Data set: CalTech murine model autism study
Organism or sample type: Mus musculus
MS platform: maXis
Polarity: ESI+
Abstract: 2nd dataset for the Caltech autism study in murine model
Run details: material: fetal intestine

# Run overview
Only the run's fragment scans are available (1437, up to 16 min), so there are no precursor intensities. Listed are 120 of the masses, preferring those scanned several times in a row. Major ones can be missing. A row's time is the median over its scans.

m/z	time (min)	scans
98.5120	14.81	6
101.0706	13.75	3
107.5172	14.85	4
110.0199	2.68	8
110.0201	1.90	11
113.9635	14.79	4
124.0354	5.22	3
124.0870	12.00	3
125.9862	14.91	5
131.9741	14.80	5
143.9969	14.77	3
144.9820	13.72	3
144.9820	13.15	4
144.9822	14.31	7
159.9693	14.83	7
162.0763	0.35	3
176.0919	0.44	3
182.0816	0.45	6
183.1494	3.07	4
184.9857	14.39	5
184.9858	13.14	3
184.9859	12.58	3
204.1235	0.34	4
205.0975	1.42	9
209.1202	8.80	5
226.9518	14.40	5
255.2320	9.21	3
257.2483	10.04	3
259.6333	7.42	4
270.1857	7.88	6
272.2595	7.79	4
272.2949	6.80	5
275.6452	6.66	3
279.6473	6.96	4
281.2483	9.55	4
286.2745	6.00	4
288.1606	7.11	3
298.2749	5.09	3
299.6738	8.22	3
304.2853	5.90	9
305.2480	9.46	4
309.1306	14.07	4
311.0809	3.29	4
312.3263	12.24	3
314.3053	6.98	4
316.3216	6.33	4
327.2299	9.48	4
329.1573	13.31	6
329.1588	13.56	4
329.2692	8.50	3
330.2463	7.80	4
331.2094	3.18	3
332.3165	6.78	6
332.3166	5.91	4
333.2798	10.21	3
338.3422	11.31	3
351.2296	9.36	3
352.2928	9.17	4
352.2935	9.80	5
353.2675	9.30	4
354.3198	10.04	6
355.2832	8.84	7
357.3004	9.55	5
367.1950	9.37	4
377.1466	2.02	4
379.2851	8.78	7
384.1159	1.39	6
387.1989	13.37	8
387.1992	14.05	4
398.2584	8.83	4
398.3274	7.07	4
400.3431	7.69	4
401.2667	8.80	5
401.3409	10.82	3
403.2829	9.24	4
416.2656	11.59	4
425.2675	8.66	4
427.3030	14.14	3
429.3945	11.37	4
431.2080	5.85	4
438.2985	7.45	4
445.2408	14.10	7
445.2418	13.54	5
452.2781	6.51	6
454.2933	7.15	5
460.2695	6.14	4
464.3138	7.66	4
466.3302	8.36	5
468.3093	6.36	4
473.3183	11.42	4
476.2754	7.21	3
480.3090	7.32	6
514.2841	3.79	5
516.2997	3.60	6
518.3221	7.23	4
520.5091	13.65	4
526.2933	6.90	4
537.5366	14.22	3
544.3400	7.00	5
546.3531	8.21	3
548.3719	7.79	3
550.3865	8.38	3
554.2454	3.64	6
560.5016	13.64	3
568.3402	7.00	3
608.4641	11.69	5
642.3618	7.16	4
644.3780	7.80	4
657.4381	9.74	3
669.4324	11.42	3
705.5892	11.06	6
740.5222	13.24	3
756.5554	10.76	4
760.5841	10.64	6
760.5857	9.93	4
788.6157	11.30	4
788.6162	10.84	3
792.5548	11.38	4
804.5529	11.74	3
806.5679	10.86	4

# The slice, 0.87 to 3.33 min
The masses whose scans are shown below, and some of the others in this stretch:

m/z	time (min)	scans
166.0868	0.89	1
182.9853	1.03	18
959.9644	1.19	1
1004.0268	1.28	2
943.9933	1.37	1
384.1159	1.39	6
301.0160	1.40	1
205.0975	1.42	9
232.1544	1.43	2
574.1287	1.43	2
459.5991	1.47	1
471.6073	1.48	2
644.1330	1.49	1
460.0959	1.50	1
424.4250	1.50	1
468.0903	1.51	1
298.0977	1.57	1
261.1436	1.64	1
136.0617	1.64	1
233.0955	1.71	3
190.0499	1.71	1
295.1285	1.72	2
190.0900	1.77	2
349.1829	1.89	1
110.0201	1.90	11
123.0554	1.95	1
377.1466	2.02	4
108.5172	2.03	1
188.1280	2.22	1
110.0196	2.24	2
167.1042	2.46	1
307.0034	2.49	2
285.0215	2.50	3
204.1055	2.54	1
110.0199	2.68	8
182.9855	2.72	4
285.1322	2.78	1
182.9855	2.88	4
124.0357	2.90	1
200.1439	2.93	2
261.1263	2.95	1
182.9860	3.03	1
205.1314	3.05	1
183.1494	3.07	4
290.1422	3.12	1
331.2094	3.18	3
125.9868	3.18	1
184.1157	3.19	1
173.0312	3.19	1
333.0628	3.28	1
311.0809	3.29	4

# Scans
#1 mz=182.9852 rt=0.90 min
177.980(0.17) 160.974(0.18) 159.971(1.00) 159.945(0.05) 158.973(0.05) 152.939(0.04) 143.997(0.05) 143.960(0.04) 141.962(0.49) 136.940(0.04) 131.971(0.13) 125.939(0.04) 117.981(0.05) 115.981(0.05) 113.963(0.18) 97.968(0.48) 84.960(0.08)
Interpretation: Reads as inorganic or metal-containing ion. Estimated probability 0.80.

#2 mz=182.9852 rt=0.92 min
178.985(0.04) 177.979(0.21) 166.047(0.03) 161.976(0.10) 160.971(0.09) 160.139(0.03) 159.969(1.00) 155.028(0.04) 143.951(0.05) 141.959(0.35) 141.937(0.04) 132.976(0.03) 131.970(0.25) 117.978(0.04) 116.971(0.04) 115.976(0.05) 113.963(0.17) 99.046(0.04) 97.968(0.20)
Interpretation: Reads as inorganic or metal-containing ion. Estimated probability 0.80.

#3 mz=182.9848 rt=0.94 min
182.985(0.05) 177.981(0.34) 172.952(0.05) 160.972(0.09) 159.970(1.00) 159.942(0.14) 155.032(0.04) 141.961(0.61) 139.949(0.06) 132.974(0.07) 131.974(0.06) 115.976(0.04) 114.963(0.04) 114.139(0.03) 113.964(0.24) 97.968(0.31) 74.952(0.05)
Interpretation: Reads as inorganic or metal-containing ion. Estimated probability 0.80.

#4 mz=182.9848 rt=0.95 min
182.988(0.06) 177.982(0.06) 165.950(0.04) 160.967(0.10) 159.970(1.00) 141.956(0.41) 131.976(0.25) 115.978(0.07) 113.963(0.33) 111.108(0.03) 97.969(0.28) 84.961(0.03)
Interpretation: Reads as inorganic or metal-containing ion. Estimated probability 0.80.

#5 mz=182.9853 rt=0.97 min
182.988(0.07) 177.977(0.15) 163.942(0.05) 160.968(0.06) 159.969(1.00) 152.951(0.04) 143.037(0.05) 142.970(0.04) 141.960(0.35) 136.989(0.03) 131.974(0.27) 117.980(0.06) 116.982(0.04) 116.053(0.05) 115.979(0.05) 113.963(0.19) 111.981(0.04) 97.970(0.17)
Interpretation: Reads as inorganic or metal-containing ion. Estimated probability 0.80.

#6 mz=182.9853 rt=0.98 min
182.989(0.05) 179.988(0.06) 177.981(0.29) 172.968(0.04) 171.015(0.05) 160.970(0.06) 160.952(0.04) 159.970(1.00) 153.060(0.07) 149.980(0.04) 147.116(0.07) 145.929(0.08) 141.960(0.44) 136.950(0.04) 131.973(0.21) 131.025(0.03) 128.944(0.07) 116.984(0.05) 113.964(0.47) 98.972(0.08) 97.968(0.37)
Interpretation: Reads as inorganic or metal-containing ion. Estimated probability 0.80.

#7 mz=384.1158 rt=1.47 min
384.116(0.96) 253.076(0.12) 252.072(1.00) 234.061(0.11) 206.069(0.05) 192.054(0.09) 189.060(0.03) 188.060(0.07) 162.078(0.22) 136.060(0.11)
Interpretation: [M+H]+ of S-N6-succinyladenosine (C14H17N5O8); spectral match. O=C(O)CC(Nc1ncnc2c1ncn2C1OC(CO)C(O)C1O)C(=O)O.
Peak formulas, by exact mass: 136.060 C4H10NO4+ | 162.078 C7H8N5+ | 252.072 C9H10N5O4+ (piece *n1cnc2c(NC(CC(=O)O)C(=O)O)ncnc21) | 384.116 C14H18N5O8+ (precursor)

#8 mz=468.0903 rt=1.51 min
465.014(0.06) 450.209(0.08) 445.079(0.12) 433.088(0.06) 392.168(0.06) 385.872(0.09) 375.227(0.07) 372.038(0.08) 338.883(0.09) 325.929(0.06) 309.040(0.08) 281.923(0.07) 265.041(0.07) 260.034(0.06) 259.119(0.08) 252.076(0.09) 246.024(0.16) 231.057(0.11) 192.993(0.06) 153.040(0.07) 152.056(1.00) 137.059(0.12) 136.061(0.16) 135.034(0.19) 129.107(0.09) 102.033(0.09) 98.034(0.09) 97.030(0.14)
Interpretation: Ion formula probably C17H19N5O9P+. Estimated probability 0.58. Class: Purine nucleotides.
Candidates for C17H18N5O9P [M+H]+, with the chance of each: Nc1nc2c(ncn2C2OC(COP(=O)(O)Oc3ccccc3C=O)C(O)C2O)c(=O)[nH]1 (0.32) | Nc1nc2c(ncn2C2OC(COc3ccccc3C=O)C(OP(=O)(O)O)C2O)c(=O)[nH]1 (0.05) | other (0.63)
Peak formulas, by exact mass: 98.034 C3H4N3O+ | 102.033 C7H4N+ | 372.038 C16H11N3O6P+

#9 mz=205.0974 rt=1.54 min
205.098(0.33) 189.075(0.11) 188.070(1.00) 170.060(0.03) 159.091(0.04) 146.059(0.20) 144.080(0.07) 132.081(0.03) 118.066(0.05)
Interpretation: [M+H]+, C11H12N2O2, NC(Cc1c[nH]c2ccccc12)C(=O)O, Tryptophan [level 2] The isomer O=C(O)CNCc1c[nH]c2ccccc12 fits about as well.
Peak formulas, by exact mass: 118.066 C8H8N+ (loss of C3H5NO2) | 132.081 C9H10N+ (loss of C2H3NO2) | 144.080 C10H10N+ (loss of CH3NO2) | 146.059 C9H8NO+ (loss of C2H5NO) | 159.091 C10H11N2+ (loss of CH2O2) | 170.060 C11H8NO+ (loss of H2O + NH3) | 188.070 C11H10NO2+ (loss of NH3) | 205.098 C11H13N2O2+ (precursor)

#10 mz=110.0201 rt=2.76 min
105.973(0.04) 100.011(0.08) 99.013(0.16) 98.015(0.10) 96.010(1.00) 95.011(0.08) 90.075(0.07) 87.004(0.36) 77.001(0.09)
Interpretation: Reads as inorganic or metal-containing ion. A better scan would help confirm this. Estimated probability 0.86.

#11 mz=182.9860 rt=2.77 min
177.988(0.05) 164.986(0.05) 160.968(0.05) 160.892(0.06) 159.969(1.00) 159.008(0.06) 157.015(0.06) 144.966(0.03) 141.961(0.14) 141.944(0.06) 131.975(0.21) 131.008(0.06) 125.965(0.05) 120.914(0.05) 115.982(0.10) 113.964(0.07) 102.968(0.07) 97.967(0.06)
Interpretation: Reads as inorganic or metal-containing ion. Estimated probability 0.80.

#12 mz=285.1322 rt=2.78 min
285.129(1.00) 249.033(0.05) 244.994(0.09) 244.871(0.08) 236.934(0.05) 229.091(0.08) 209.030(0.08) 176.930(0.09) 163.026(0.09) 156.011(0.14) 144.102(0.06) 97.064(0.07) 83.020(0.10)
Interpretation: Ion formula probably C12H22NaO6+. Another ion of the same compound would help confirm this.

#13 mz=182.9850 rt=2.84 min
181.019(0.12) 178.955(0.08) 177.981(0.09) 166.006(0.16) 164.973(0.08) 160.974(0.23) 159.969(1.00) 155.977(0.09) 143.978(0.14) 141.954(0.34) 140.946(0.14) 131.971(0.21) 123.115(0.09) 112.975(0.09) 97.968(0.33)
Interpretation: Reads as inorganic or metal-containing ion. Estimated probability 0.80.

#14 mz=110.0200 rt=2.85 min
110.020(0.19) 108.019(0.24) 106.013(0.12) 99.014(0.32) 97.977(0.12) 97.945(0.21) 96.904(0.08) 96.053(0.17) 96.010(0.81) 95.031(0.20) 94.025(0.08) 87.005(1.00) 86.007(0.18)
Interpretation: Reads as inorganic or metal-containing ion. A better scan would help confirm this. Estimated probability 0.80.

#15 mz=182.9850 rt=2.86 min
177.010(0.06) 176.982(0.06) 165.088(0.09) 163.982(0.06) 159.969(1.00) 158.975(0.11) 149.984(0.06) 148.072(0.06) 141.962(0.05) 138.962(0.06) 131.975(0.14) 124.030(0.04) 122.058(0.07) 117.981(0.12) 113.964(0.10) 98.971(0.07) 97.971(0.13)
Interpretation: Reads as inorganic or metal-containing ion. Estimated probability 0.80.

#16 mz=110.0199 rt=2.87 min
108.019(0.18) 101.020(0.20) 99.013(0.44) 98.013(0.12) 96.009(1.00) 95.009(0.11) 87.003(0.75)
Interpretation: Reads as inorganic or metal-containing ion. A better scan would help confirm this. Estimated probability 0.79.

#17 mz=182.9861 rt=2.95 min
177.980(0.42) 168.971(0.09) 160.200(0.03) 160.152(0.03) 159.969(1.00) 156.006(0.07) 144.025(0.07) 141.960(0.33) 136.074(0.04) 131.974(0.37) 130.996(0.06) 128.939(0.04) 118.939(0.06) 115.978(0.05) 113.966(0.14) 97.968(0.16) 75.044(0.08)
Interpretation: Reads as inorganic or metal-containing ion. Estimated probability 0.80.

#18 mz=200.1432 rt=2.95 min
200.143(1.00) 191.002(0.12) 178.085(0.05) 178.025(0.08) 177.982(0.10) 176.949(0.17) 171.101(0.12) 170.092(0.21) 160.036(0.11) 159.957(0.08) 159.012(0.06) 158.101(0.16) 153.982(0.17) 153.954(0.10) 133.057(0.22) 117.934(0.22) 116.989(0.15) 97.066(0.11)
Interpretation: Ion formula probably C14H18N+. A better scan would help confirm this. Much of the strong signal is not assigned to this ion.

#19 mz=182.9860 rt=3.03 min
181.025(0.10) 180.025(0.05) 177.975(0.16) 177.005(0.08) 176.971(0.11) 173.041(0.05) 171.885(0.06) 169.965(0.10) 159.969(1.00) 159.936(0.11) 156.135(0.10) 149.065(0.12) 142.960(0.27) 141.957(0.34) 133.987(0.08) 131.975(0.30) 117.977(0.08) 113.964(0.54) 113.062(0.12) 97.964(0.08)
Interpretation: Reads as inorganic or metal-containing ion. Estimated probability 0.80.

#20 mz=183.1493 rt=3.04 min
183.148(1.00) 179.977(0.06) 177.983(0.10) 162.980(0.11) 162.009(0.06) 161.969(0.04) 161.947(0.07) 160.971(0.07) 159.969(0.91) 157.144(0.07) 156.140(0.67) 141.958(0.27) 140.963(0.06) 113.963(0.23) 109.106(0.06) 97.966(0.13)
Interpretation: Reads as inorganic or metal-containing ion. Estimated probability 0.80.

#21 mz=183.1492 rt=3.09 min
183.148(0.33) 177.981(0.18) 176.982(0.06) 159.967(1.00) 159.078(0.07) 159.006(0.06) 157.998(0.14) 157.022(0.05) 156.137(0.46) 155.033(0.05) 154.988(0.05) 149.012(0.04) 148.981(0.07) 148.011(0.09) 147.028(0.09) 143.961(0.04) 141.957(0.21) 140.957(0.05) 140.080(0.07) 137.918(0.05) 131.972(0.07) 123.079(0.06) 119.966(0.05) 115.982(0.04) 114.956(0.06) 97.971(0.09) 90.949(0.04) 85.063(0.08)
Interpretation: Composition C10H19N2O+; not identified further. A better scan would help confirm this. Much of the strong signal is not assigned to this ion.

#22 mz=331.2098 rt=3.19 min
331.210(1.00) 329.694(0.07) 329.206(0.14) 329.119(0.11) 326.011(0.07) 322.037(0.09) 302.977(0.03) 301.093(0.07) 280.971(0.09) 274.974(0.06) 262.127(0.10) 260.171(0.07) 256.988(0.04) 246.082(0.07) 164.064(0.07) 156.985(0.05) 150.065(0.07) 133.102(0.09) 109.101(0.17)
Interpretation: Low-mass fragments fit 133.102 C10H13+, 109.101 C8H13+.

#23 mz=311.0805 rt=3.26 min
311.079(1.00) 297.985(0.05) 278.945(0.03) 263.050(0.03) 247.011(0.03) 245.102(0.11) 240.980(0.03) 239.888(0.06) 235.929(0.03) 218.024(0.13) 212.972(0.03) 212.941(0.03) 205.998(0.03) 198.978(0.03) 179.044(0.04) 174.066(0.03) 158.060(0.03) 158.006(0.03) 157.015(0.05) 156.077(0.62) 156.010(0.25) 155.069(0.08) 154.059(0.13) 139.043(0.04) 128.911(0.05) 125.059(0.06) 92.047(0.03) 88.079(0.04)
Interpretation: [M+H]+ of C12H14N4O4S, probably Sulfadimethoxine, COc1cc(NS(=O)(=O)c2ccc(N)cc2)nc(OC)n1. Estimated probability 0.78. Class: Benzene and substituted derivatives.
Candidates for C12H14N4O4S [M+H]+, with the chance of each: Sulfadimethoxine, COc1cc(NS(=O)(=O)c2ccc(N)cc2)nc(OC)n1 (0.78) | sulphamoprine, COc1cc(OC)nc(NS(=O)(=O)c2ccc(N)cc2)n1 (0.13) | Sulfadoxine, COc1ncnc(NS(=O)(=O)c2ccc(N)cc2)c1OC (0.05) | other (0.04)
Peak formulas, by exact mass: 125.059 C7H9O2+ | 139.043 C4H11O3S+ | 155.069 C8H11O3+ | 156.010 C6H6NO2S+ (piece *S(=O)(=O)c1ccc(N)cc1) | 156.077 C6H10N3O2+ (piece *Nc1cc(OC)nc(OC)n1) | 158.060 C10H8NO+ | 174.066 C9H8N3O+ | 179.044 C8H7N2O3+ | 218.024 C6H8N3O4S+ (piece *S(=O)(=O)Nc1cc(OC)nc(OC)n1) | 245.102 C12H13N4O2+ (loss of H2O2S) | 311.079 C12H15N4O4S+ (precursor)

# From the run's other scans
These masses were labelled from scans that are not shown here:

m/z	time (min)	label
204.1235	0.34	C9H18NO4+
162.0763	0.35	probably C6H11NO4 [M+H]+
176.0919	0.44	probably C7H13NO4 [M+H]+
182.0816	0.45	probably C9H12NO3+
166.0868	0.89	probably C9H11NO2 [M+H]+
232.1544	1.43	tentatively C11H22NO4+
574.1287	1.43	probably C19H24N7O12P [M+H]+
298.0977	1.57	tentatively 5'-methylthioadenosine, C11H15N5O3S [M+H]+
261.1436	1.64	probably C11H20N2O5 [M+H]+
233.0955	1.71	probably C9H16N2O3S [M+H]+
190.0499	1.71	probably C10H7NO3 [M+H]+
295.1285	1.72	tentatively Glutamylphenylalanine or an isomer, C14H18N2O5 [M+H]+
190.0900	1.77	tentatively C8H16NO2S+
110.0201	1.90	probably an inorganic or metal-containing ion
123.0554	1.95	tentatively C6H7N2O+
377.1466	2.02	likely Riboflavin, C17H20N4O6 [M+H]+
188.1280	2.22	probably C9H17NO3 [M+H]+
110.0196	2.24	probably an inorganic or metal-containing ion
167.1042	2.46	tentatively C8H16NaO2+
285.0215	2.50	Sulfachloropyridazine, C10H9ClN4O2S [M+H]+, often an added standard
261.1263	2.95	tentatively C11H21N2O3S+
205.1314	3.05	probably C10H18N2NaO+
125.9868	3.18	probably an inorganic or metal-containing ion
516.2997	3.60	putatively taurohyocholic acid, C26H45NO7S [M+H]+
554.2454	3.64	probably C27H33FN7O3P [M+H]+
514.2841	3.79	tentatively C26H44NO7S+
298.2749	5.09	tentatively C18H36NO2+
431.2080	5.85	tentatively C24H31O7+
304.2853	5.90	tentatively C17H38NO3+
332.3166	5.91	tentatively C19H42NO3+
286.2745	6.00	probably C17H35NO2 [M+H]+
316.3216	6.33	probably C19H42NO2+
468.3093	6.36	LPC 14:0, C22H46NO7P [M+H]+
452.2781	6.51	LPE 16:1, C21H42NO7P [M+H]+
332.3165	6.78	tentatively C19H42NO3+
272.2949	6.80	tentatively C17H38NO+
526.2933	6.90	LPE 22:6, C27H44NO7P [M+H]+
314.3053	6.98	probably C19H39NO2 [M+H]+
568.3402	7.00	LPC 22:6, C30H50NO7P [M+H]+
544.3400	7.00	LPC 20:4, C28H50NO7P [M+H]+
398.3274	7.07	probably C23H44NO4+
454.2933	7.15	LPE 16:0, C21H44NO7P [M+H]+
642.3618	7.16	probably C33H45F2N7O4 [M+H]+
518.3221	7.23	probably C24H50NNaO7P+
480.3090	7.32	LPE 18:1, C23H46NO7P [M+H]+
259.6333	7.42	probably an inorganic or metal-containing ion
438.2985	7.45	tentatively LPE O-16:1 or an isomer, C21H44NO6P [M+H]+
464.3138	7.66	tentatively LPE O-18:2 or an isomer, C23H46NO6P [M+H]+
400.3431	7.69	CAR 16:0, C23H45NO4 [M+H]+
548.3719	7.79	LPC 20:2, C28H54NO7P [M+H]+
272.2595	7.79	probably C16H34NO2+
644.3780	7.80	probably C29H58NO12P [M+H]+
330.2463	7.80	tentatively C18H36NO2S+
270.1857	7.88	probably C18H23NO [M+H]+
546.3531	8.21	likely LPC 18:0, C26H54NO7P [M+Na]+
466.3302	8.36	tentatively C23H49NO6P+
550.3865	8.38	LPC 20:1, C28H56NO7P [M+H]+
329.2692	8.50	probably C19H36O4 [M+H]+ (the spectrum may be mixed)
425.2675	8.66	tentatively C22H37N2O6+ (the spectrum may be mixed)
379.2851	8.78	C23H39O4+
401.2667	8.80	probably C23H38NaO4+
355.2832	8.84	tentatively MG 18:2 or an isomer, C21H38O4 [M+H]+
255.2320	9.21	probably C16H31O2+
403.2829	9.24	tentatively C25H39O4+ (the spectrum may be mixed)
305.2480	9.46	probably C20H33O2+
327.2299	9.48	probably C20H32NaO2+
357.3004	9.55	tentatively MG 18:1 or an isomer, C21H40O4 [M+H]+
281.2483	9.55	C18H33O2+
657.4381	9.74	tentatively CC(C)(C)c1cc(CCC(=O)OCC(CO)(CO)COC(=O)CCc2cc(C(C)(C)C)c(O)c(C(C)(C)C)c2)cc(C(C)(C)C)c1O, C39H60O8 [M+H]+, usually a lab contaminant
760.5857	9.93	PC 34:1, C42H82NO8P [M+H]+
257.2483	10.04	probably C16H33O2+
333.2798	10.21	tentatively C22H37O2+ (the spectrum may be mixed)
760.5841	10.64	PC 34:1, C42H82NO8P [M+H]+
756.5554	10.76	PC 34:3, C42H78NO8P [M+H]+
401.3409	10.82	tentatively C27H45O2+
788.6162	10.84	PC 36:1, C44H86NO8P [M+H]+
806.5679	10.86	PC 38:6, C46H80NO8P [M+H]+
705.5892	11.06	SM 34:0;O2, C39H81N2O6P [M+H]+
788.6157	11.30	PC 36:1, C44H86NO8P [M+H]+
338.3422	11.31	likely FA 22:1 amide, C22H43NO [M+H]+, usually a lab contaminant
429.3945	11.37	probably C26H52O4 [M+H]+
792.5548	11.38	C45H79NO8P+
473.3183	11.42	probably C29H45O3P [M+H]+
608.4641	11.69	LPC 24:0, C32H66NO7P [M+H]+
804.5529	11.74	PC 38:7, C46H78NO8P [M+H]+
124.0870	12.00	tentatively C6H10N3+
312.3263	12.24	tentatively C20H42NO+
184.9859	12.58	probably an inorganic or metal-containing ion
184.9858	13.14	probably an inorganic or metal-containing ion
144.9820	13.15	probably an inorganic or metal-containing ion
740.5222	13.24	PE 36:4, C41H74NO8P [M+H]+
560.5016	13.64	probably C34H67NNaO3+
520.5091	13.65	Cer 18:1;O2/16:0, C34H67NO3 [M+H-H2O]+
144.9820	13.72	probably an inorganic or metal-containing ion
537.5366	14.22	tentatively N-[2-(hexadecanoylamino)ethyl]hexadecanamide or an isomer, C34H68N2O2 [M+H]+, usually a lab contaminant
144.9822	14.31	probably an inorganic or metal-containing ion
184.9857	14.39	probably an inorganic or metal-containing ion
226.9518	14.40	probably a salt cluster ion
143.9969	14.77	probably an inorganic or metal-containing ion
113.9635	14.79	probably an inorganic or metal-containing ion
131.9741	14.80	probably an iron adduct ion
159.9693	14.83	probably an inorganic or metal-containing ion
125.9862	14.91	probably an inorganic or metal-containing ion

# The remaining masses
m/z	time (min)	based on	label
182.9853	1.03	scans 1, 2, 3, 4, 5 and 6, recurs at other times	probably an inorganic or metal-containing ion (perhaps background, or a peak's tail)
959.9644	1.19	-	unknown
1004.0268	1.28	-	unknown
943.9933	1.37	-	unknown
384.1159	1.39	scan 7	putatively S-N6-succinyladenosine, C14H17N5O8 [M+H]+
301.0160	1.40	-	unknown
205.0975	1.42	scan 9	putatively Tryptophan or an isomer, C11H12N2O2 [M+H]+
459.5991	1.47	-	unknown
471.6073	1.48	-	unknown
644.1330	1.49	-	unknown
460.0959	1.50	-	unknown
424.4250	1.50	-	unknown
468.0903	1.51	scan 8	tentatively C17H19N5O9P+
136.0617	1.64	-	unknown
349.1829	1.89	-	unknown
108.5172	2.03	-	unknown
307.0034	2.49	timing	probably [M+Na]+ of the molecule that gives 285.0215 (Sulfachloropyridazine), often an added standard
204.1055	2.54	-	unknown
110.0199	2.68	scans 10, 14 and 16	probably an inorganic or metal-containing ion
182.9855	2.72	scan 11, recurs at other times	probably an inorganic or metal-containing ion (perhaps background, or a peak's tail)
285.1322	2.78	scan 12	tentatively C12H22NaO6+
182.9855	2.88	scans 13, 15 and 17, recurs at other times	probably an inorganic or metal-containing ion (perhaps background, or a peak's tail)
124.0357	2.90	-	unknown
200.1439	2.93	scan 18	tentatively C14H18N+ (the spectrum may be mixed)
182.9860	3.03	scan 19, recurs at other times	probably an inorganic or metal-containing ion (perhaps background, or a peak's tail)
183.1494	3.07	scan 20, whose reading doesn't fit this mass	unknown
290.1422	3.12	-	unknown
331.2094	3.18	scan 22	unknown
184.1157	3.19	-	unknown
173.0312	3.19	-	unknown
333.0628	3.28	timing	probably [M+Na]+ of the molecule that gives 311.0809 (likely Sulfadimethoxine), often an added standard
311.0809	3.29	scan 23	likely Sulfadimethoxine, C12H14N4O4S [M+H]+, often an added standard
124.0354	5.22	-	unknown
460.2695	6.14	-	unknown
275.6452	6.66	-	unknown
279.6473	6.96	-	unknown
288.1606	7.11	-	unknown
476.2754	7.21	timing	probably [M+Na]+ of the molecule that gives 454.2933 (LPE 16:0)
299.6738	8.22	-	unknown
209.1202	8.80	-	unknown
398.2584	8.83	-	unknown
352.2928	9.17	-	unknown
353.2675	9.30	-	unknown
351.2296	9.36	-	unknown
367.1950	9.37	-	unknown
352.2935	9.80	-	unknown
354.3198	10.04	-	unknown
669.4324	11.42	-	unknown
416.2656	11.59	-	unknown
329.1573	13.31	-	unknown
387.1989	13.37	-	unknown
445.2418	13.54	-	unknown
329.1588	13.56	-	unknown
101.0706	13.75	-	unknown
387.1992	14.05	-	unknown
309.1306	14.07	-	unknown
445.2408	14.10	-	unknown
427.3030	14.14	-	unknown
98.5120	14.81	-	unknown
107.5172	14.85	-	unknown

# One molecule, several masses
- At 2.50 min, 2 masses probably come from one molecule, Sulfachloropyridazine (C10H9ClN4O2S), often an added standard: 285.0215 [M+H]+ and 307.0034 [M+Na]+.
- At 3.29 min, 2 masses probably come from one molecule, likely Sulfadimethoxine (C12H14N4O4S), often an added standard: 311.0809 [M+H]+ and 333.0628 [M+Na]+.
- At 7.15 min, 2 masses probably come from one molecule, LPE 16:0 (C21H44NO7P): 454.2933 [M+H]+ and 476.2754 [M+Na]+.